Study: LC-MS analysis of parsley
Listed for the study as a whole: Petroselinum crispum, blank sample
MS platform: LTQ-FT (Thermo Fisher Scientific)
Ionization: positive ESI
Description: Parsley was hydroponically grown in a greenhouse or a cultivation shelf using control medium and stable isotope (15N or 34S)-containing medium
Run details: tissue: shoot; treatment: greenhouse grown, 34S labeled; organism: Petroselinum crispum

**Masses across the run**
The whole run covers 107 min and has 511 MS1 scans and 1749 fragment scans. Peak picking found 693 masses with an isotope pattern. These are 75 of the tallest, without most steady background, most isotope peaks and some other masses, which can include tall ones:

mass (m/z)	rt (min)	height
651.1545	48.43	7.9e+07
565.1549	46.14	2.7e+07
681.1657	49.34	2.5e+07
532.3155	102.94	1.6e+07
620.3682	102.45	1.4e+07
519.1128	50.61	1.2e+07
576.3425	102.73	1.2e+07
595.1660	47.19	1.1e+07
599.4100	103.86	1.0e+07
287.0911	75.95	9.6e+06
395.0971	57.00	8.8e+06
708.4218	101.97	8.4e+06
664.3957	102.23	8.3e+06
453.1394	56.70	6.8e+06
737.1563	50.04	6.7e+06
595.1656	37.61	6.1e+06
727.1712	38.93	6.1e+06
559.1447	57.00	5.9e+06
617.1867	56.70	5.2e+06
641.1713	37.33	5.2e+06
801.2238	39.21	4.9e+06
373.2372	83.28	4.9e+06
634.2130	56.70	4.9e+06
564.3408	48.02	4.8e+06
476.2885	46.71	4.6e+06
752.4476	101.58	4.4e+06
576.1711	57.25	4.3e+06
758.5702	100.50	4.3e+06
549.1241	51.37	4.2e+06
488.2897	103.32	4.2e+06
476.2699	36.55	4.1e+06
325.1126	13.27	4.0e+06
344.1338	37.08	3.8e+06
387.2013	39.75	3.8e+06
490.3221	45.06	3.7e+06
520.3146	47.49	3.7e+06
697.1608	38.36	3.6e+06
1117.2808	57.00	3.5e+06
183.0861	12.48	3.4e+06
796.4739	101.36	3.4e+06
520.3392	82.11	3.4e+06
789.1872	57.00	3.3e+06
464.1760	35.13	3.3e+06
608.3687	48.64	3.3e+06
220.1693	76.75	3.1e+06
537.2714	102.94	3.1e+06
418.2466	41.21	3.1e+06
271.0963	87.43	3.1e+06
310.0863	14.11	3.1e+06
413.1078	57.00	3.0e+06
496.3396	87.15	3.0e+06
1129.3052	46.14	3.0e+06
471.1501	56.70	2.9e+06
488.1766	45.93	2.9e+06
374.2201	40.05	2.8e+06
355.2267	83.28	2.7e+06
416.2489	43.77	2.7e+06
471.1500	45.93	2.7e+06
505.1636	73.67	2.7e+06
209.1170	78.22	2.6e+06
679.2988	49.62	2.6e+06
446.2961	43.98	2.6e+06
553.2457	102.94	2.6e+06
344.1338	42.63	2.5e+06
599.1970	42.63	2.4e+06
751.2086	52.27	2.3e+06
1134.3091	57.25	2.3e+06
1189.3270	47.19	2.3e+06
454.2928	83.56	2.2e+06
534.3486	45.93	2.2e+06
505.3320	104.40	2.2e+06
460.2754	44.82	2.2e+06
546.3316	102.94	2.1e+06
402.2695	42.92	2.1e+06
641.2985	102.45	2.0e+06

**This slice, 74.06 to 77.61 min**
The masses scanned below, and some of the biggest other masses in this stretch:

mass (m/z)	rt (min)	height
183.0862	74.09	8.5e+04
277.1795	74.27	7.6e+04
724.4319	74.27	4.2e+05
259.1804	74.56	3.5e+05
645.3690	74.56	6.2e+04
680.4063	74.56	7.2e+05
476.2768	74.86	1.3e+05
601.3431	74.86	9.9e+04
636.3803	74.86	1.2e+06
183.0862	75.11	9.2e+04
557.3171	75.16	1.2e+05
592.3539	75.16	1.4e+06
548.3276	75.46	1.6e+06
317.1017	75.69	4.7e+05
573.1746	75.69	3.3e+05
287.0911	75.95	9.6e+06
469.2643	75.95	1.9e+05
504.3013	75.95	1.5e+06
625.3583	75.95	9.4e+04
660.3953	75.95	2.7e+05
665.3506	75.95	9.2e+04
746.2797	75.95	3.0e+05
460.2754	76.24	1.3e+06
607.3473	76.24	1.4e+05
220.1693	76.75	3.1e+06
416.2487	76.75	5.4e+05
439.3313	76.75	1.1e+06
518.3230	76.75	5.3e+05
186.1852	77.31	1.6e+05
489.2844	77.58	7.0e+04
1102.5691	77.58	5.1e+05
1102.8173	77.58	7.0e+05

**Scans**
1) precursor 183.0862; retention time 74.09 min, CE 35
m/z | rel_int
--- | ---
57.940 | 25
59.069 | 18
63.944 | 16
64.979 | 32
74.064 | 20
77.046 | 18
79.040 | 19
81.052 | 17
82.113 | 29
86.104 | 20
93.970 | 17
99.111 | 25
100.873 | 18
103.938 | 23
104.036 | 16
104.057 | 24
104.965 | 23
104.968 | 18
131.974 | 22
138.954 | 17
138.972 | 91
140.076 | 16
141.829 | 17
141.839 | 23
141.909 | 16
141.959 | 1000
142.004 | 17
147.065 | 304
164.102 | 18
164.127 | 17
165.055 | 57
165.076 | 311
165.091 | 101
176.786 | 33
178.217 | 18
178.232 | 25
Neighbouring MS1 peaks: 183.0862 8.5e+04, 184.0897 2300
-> Ion formula C6H15O6+; adduct and structure open. Much of the strong signal is not assigned to this ion.

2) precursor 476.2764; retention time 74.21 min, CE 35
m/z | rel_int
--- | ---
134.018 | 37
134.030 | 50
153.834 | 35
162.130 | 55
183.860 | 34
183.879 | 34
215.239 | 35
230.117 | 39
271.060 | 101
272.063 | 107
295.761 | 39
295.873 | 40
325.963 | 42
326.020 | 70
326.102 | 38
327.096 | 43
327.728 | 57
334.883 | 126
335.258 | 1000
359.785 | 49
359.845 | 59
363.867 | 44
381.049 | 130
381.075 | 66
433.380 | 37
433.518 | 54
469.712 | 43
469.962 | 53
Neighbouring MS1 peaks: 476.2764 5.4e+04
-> Level 3: LPE 18:3 | C23H42NO7P | [M+H]+. The chain is known only by its carbons and double bonds.

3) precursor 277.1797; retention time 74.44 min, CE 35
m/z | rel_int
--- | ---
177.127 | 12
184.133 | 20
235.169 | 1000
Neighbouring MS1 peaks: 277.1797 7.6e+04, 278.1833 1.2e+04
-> Ion formula C17H25O3+; adduct and structure open.

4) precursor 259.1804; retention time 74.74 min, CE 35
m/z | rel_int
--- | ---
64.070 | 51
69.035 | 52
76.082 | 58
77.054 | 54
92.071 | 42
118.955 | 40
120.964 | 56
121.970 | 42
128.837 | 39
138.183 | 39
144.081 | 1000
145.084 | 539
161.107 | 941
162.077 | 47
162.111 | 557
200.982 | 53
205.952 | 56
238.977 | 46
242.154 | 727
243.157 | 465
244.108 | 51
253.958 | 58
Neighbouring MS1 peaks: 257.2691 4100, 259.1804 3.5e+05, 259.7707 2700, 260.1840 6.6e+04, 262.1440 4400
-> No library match. Candidate ion formulas, none certain: C16H23N2O+ 0.73. The first would be C16H22N2O as [M+H]+. Precursor loses NH3 to 242.154.

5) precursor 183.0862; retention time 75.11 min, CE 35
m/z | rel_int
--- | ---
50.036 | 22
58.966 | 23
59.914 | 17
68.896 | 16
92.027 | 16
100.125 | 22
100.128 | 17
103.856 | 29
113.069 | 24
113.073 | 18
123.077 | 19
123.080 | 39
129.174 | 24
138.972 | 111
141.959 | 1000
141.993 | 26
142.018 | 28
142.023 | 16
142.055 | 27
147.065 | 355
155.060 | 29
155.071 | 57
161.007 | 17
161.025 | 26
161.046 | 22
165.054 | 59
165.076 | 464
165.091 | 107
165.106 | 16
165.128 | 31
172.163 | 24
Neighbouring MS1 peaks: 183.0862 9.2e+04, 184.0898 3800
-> Ion formula C6H15O6+; adduct and structure open. Much of the strong signal is not assigned to this ion.

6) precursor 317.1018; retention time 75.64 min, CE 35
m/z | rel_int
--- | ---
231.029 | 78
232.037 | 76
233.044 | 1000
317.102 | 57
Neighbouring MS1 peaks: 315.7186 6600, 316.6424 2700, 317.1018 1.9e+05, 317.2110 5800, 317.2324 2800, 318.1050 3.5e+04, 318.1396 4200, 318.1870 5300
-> Ion formula C17H17O6+; adduct and structure open.

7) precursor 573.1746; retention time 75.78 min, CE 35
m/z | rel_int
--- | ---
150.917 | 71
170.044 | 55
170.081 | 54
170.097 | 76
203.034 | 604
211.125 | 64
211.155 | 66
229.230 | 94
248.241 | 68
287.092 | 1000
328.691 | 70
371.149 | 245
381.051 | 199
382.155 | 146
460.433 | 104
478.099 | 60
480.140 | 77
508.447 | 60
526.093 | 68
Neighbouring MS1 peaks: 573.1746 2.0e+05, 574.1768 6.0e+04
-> C32H29O10+; most likely C16H14O5 as [2M+H]+. No structure assigned. Another ion of the same compound would help confirm this.

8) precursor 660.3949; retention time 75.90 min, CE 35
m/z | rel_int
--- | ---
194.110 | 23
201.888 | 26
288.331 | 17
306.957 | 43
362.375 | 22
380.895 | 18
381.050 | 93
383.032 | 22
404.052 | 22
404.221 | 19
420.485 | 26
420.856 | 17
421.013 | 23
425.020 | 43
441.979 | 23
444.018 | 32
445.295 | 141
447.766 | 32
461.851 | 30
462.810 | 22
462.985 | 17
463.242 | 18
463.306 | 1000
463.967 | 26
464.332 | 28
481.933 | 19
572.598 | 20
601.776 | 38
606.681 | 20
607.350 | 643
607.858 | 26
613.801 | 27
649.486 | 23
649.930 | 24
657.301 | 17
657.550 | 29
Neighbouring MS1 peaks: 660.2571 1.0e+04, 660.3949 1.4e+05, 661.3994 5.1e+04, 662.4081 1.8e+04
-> Best ion formula, uncertain: C33H58NO12+.
Ranked candidates for C33H54O12 [M+NH4]+:
CC1CCC2(OC1)OC1CC3C4CCC5(OC6OC(CO)C(O)C(O)C6O)C(O)C(O)C(O)C(O)C5(C)C4CCC3(C)C1C2C, p=13%
not listed, p=87%

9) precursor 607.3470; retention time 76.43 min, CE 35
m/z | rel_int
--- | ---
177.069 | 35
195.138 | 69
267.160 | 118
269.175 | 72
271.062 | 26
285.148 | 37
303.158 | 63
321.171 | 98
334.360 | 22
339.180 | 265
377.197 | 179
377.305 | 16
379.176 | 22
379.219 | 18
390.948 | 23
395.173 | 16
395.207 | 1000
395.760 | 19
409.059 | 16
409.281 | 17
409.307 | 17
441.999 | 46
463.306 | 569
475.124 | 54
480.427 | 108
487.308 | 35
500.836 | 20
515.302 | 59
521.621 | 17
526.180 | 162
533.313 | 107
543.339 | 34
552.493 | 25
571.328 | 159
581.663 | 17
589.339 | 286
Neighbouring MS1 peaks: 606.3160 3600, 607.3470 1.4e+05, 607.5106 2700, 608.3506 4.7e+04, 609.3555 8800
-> Best formula C33H50O10 as [M+H]+; not identified further.

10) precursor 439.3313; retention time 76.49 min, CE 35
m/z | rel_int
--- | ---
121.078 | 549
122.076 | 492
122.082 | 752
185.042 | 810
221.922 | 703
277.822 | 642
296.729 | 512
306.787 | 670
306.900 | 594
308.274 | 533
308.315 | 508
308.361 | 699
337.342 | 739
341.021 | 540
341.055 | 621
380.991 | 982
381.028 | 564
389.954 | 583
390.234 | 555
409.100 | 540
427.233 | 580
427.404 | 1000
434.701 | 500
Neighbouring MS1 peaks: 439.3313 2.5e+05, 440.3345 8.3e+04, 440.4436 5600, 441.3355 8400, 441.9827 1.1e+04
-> Best ion formula, uncertain: C28H43N2O2+. Another ion of the same compound would help confirm this. Much of the strong signal is not assigned to this ion.

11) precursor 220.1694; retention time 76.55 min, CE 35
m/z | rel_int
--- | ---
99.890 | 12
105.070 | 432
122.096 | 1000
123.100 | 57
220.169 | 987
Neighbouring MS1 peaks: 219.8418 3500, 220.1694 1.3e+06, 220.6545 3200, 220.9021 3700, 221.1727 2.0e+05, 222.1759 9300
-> C14H22NO+; most likely C14H21NO as [M+H]+. No structure assigned. Likely class: Fatty Acyls.
Ranked candidates for C14H21NO [M+H]+:
3-methyl-N-(2-phenylethyl)pentanamide, CCC(C)CC(=O)NCCc1ccccc1, p=13%
Phenylethylamide 219.2, CCCCCC(=O)NCCc1ccccc1, p=9%
not listed, p=78%

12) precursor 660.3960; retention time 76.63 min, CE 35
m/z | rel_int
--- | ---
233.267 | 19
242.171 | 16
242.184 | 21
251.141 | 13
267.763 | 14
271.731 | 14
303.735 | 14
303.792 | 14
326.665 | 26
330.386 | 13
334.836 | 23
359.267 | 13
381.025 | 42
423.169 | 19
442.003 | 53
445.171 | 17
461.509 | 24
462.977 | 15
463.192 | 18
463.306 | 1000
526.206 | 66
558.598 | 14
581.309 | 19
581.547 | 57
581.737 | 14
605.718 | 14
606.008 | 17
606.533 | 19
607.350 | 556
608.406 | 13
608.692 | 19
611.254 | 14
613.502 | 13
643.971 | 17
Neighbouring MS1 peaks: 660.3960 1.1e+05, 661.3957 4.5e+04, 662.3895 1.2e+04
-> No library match. Candidate ion formulas, none certain: C33H58NO12+ 0.23.

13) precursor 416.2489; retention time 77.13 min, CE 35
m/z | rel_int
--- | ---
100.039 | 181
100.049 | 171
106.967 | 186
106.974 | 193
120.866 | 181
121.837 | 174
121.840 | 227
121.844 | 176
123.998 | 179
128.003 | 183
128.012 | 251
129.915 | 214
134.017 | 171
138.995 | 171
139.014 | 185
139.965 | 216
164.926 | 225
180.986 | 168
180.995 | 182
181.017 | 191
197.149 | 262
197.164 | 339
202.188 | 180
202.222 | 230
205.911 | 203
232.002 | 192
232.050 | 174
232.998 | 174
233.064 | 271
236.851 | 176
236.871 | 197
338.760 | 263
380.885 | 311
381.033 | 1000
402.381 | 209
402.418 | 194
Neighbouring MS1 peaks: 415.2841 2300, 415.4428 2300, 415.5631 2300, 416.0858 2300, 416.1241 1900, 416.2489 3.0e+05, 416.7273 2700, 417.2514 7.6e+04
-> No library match. No formula scored well.

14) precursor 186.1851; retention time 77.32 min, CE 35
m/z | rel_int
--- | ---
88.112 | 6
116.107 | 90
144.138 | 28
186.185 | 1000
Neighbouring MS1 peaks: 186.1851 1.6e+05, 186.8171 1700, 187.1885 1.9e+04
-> C11H24NO+; most likely C11H23NO as [M+H]+. No structure assigned.

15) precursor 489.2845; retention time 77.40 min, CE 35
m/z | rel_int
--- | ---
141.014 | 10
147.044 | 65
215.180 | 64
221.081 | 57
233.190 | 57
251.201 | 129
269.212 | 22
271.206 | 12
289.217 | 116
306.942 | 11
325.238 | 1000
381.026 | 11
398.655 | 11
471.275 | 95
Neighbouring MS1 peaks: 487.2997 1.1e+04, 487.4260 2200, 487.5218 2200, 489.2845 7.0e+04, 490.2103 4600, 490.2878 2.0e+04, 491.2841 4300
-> Best ion formula, uncertain: C28H41O7+.

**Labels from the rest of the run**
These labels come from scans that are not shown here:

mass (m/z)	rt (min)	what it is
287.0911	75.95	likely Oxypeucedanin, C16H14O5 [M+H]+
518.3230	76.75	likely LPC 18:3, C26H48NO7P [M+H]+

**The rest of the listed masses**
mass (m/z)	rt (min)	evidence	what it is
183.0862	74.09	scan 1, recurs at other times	probably C6H15O6+ (the spectrum may be mixed) (perhaps background, or a peak's tail)
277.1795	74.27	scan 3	C17H25O3+
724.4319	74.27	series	probably a PEG-type polymer or detergent, in a series with steps of C2H4O
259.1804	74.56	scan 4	unknown
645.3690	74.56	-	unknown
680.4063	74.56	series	probably a PEG-type polymer or detergent, in a series with steps of C2H4O
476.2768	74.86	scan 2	LPE 18:3, C23H42NO7P [M+H]+
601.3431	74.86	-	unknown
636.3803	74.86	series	probably a PEG-type polymer or detergent, in a series with steps of C2H4O
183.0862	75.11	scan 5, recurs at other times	probably C6H15O6+ (the spectrum may be mixed) (perhaps background, or a peak's tail)
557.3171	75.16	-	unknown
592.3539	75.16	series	probably a PEG-type polymer or detergent, in a series with steps of C2H4O
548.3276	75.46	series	probably a PEG-type polymer or detergent, in a series with steps of C2H4O
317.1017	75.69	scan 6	C17H17O6+
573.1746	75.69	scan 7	probably C16H14O5 [2M+H]+
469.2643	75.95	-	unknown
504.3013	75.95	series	probably a PEG-type polymer or detergent, in a series with steps of C2H4O
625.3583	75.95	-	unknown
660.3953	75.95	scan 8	tentatively C33H58NO12+
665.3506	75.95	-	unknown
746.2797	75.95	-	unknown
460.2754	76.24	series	probably a PEG-type polymer or detergent, in a series with steps of C2H4O
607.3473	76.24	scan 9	probably C33H50O10 [M+H]+
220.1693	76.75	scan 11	probably C14H21NO [M+H]+
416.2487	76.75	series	probably a PEG-type polymer or detergent, in a series with steps of C2H4O
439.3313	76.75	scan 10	tentatively C28H43N2O2+ (the spectrum may be mixed)
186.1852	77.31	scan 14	probably C11H23NO [M+H]+
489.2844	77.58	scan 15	tentatively C28H41O7+
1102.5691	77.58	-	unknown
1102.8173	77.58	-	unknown